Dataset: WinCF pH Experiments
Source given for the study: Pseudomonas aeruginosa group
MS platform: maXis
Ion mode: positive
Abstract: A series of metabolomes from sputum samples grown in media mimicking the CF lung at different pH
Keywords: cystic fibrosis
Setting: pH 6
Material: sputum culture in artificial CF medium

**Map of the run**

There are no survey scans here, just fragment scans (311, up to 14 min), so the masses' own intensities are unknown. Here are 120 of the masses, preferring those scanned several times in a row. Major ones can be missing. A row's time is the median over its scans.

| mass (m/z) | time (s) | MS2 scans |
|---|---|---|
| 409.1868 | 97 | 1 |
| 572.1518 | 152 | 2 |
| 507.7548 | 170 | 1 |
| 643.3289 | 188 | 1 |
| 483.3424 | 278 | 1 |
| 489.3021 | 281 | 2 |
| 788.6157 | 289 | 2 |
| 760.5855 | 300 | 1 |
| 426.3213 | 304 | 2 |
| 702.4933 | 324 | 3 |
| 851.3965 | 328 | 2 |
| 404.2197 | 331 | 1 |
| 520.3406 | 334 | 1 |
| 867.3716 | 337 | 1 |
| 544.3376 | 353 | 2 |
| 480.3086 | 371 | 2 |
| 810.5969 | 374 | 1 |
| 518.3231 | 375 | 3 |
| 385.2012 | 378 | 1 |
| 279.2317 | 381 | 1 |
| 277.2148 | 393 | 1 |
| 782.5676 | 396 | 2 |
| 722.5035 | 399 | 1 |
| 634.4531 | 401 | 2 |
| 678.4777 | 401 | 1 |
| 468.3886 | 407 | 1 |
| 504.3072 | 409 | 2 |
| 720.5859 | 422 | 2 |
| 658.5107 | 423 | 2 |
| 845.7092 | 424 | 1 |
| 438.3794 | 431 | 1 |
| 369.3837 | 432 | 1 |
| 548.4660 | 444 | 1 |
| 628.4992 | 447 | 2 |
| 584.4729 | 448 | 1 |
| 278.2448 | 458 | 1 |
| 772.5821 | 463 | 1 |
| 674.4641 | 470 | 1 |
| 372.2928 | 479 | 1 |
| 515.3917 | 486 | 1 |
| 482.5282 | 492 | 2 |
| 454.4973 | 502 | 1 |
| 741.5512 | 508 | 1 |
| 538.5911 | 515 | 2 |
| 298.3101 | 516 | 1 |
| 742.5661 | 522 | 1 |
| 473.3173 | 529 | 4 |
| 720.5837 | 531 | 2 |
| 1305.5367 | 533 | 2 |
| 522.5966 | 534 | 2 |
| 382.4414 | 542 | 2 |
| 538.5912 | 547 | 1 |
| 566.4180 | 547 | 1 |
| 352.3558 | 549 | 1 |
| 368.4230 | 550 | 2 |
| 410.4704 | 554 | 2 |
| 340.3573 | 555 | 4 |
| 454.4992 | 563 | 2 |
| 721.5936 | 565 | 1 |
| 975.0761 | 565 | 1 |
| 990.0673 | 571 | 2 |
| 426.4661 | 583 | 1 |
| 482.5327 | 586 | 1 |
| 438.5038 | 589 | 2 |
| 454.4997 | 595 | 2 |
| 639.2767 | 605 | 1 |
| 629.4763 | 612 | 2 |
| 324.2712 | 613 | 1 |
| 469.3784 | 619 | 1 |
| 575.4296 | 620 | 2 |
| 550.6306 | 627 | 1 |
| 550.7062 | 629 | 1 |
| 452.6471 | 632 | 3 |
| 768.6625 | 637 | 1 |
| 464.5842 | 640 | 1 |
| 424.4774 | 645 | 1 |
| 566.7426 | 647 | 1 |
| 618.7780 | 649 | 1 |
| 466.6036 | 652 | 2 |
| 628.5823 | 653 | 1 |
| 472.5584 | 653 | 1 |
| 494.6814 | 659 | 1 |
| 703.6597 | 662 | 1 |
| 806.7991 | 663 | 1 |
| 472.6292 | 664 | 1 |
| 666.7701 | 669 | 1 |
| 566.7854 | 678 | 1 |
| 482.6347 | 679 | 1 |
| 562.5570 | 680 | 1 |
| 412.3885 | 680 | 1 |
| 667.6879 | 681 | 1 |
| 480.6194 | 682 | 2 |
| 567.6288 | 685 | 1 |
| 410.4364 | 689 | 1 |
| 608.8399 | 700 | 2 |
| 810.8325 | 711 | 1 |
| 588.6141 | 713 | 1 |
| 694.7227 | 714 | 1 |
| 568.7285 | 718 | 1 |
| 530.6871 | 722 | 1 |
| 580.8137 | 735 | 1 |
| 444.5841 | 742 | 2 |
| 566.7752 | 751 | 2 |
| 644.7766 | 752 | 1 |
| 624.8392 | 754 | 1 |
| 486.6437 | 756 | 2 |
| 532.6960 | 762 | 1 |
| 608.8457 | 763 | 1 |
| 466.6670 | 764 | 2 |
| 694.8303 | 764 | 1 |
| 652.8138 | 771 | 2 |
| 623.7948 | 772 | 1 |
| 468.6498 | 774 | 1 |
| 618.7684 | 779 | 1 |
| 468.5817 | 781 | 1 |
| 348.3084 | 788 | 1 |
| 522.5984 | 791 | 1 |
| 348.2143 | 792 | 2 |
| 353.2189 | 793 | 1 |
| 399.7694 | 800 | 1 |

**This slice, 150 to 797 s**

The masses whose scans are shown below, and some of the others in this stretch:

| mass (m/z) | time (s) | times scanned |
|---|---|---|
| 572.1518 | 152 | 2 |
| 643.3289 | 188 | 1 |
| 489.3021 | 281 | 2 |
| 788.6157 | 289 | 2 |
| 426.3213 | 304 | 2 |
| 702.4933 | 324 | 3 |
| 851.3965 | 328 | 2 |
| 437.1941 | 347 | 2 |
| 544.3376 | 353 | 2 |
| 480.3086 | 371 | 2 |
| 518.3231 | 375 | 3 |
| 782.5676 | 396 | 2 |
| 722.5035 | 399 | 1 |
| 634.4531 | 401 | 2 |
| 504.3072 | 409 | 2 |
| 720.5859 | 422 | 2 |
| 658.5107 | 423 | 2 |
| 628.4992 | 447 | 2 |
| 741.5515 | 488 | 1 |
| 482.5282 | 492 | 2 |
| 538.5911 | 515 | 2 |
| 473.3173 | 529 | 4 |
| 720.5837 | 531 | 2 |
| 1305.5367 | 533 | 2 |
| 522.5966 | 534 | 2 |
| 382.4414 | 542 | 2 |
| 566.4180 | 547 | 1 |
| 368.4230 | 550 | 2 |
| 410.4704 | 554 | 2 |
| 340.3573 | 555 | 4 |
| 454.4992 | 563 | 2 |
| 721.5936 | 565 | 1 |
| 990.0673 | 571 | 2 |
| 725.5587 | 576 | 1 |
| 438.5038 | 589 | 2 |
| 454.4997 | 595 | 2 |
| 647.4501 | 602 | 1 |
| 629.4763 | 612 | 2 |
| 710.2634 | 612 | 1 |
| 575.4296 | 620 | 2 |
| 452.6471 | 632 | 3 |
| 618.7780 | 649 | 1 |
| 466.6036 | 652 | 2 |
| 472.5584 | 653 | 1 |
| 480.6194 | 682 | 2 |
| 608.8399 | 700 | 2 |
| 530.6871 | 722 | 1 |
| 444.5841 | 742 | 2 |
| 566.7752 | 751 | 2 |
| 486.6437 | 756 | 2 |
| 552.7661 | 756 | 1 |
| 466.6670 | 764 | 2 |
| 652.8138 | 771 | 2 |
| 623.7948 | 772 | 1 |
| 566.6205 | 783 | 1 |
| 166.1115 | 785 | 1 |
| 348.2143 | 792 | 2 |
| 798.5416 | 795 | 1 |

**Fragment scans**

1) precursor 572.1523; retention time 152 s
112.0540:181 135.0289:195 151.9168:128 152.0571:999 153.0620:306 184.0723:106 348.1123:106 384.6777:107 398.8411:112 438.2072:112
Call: Ion formula probably C20H27N7O11P+. A better scan would help confirm this.
Candidates for C20H26N7O11P [M+H]+, with the chance of each: Cc1cn(C2CC(OP(=O)(O)OCC3OC(n4cnc5c(=O)[nH]c(N)nc54)CC3O)C(CO)O2)c(=O)[nH]c1=O 24% | Cc1cn(C2CC(CO)C(OP(=O)(O)OCC3OC(n4cnc5c(=O)[nH]c(N)nc54)CC3O)O2)c(=O)[nH]c1=O 4% | Cc1c2n(c(=O)[nH]c1=O)COC(CO)(COP(=O)(O)OC1CC(n3cnc4c(=O)[nH]c(N)nc43)OC1CO)C2 3% | none of these 69%

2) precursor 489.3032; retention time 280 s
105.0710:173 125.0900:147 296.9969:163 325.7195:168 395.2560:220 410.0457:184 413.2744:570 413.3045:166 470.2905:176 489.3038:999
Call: No confident match or formula.

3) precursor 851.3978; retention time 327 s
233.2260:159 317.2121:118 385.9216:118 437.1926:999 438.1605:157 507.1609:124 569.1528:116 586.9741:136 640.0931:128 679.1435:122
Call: Ion formula probably C48H60NaO12+. A better scan would help confirm this.
Fragment ions: 507.1609 C26H28NaO9+ | 317.2121 C20H29O3+ | 233.2260 C17H29+

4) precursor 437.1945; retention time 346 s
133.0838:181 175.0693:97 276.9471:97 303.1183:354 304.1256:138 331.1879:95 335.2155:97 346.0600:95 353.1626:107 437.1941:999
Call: Ion formula probably C24H30NaO6+. A better scan would help confirm this.

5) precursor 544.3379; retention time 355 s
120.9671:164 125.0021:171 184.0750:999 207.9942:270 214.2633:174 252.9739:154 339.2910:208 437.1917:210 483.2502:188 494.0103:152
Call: Ion formula probably C28H51NO7P+. A better scan would help confirm this.

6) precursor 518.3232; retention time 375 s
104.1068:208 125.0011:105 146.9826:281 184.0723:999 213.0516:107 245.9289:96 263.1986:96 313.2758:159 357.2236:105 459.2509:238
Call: Ion formula probably C24H50NNaO7P+. Class: Glycerophospholipids. A better scan would help confirm this.
Fragment ions: 313.2758 C22H35N+• | 146.9826 C2H5NaO4P+ | 104.1068 C5H14NO+

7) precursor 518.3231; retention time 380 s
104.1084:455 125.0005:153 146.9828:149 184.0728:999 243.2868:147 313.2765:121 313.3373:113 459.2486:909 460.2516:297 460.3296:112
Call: Ion formula probably C24H50NNaO7P+. Class: Glycerophospholipids.
Fragment ions: 459.2486 C21H41NaO7P+ (C3H9N lost) | 313.2765 C22H35N+•

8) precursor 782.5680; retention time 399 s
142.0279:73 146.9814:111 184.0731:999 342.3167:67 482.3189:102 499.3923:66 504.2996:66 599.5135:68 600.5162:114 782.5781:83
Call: Likely the lipid PC 36:4 (C44H80NO8P, [M+H]+).
Fragment ions: 599.5135 C36H72O4P+ (C8H9NO4 lost) | 499.3923 C29H56O4P+ | 342.3167 C24H40N+ | 184.0731 C5H15NO4P+

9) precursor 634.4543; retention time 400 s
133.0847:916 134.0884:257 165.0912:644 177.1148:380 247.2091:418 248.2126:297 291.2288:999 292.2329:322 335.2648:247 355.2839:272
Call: Ion formula probably C33H64NO10+.

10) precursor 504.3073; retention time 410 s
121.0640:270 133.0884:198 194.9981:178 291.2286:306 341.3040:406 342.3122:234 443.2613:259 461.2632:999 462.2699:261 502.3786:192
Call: A weak lead: LPE 18:0, C23H48NO7P, [M+Na]+.

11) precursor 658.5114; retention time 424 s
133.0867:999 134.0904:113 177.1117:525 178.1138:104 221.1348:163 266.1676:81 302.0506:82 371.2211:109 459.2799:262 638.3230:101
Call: C33H72NO11+; most likely C33H68O11 as [M+NH4]+. No structure assigned. Class: Organooxygen compounds.
Fragment ions: 459.2799 C20H43O11+ (C13H29N lost) | 177.1117 C8H17O4+ | 133.0867 C6H13O3+
Candidates for C33H68O11 [M+NH4]+, with the chance of each: C13-Alcohol-10-ethoxylate, CCCCCCCCCCCCCOCCOCCOCCOCCOCCOCCOCCOCCOCCOCCO 20% | none of these 80%

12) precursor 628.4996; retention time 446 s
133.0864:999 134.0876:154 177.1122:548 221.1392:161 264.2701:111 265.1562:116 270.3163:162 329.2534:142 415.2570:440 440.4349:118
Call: Ion formula probably C32H70NO10+. A better scan would help confirm this.
Fragment ions: 270.3163 C18H40N+ | 264.2701 C18H34N+ | 221.1392 C10H21O5+ | 177.1122 C8H17O4+ | 133.0864 C6H13O3+
Candidates for C32H66O10 [M+NH4]+, with the chance of each: CCCCCCCCCCCCCCOCCOCCOCCOCCOCCOCCOCCOCCOCCO 28% | CC(C)(C)OCCCCCCCCCCCCOCCOCCOCCOCCOCCOCCOCCOCCO 3% | none of these 69%

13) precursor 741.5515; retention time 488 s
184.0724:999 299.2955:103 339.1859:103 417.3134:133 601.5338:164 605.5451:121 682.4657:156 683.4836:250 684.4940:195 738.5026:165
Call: A weak lead: SM 36:4;O3, C41H77N2O7P, [M+H]+.
Fragment ions: 684.4940 C38H71NO7P+ (C3H7N lost) | 683.4836 C38H70NO7P+• | 299.2955 C19H39O2+ | 184.0724 C5H15NO4P+

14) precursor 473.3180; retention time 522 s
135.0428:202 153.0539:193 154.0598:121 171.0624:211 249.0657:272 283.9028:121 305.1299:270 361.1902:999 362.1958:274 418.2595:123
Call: Ion formula probably C31H41N2O2+. A better scan would help confirm this.

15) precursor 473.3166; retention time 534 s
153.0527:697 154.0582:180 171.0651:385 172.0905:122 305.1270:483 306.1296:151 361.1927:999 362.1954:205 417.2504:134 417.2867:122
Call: Ion formula probably C31H41N2O2+.

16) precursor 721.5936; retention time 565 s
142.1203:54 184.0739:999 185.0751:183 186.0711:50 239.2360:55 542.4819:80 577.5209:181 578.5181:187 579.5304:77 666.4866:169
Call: Ion formula probably C40H83NO7P+. What was isolated is the M+1 isotope of that ion.

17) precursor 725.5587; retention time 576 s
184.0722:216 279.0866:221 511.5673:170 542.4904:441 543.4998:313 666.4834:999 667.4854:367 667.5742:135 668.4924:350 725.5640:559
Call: Neutral losses: C3H9N to 666.4834.

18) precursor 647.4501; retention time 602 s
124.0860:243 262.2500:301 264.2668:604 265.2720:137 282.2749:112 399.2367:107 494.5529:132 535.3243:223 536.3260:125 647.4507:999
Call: Ion formula probably C36H64NaO8+. This ion alone may not settle the call.

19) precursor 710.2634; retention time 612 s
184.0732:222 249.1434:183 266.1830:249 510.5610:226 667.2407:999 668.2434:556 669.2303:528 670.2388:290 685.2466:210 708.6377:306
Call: Not annotated.

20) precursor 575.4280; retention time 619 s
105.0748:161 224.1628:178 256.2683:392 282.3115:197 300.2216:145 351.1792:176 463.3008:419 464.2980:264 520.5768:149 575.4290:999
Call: Ion formula probably C33H60NaO6+.

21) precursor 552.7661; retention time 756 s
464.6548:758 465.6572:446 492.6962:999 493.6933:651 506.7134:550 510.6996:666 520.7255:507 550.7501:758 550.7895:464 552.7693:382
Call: Neutral losses: C3H9N to 493.6933.

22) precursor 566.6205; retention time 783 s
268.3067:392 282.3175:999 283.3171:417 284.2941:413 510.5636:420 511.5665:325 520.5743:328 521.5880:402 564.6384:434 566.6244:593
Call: Ion formula probably C38H80NO+. A better scan would help confirm this.

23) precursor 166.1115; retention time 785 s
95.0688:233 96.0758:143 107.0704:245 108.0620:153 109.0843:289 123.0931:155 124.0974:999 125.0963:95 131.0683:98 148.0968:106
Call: Low-mass fragments fit 125.0963 C8H13O+.

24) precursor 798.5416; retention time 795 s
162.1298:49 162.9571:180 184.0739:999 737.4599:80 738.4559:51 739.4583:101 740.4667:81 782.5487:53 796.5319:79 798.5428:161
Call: Ion formula probably C47H77NO7P+.
Fragment ions: 798.5428 C47H77NO7P+ precursor | 740.4667 C43H67NO7P+ (C4H10 lost) | 184.0739 C5H15NO4P+

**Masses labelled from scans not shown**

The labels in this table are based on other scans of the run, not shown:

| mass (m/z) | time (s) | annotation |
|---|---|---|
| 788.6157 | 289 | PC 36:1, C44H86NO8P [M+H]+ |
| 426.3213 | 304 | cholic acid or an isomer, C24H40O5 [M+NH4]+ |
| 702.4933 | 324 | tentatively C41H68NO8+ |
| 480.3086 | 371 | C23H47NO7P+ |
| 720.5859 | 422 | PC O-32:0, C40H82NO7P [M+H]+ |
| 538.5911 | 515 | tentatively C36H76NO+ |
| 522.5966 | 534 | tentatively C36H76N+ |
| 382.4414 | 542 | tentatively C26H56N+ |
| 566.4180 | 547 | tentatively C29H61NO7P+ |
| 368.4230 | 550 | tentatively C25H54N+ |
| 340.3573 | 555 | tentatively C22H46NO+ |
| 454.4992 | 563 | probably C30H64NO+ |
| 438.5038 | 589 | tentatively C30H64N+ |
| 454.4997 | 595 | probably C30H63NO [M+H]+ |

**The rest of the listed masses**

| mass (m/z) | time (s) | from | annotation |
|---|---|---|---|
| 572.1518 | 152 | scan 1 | tentatively C20H27N7O11P+ |
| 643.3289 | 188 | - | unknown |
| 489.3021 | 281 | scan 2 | unknown |
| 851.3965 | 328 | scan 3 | tentatively C48H60NaO12+ |
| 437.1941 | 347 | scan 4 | tentatively C24H30NaO6+ |
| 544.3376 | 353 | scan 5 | tentatively C28H51NO7P+ |
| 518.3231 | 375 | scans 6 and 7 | tentatively C24H50NNaO7P+ |
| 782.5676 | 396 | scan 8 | likely PC 36:4, C44H80NO8P [M+H]+ |
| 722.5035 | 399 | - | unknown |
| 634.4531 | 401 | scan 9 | tentatively C33H64NO10+ |
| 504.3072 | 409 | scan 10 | tentatively LPE 18:0, C23H48NO7P [M+Na]+ |
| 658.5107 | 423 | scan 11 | probably C33H68O11 [M+NH4]+ |
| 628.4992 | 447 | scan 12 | tentatively C32H70NO10+ |
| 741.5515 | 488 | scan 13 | tentatively SM 36:4;O3, C41H77N2O7P [M+H]+ |
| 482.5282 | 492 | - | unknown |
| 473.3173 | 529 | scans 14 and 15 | tentatively C31H41N2O2+ |
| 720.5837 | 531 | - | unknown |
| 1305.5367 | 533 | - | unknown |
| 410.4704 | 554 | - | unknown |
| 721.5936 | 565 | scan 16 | perhaps an isotope peak of C40H83NO7P+ |
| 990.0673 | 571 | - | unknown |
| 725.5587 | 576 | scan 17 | unknown |
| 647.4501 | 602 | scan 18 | tentatively C36H64NaO8+ |
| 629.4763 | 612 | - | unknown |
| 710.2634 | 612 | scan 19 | unknown |
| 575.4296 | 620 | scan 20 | tentatively C33H60NaO6+ |
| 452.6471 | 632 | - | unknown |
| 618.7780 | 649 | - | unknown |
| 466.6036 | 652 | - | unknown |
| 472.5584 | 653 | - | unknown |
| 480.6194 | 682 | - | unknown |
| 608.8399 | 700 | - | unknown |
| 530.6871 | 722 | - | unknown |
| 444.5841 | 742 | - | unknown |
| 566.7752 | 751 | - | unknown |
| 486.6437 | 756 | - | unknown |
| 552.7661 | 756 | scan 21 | unknown |
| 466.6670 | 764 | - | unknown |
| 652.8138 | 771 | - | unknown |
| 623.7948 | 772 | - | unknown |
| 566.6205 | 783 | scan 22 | tentatively C38H80NO+ |
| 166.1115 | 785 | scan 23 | unknown |
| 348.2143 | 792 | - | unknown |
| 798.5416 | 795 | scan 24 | tentatively C47H77NO7P+ |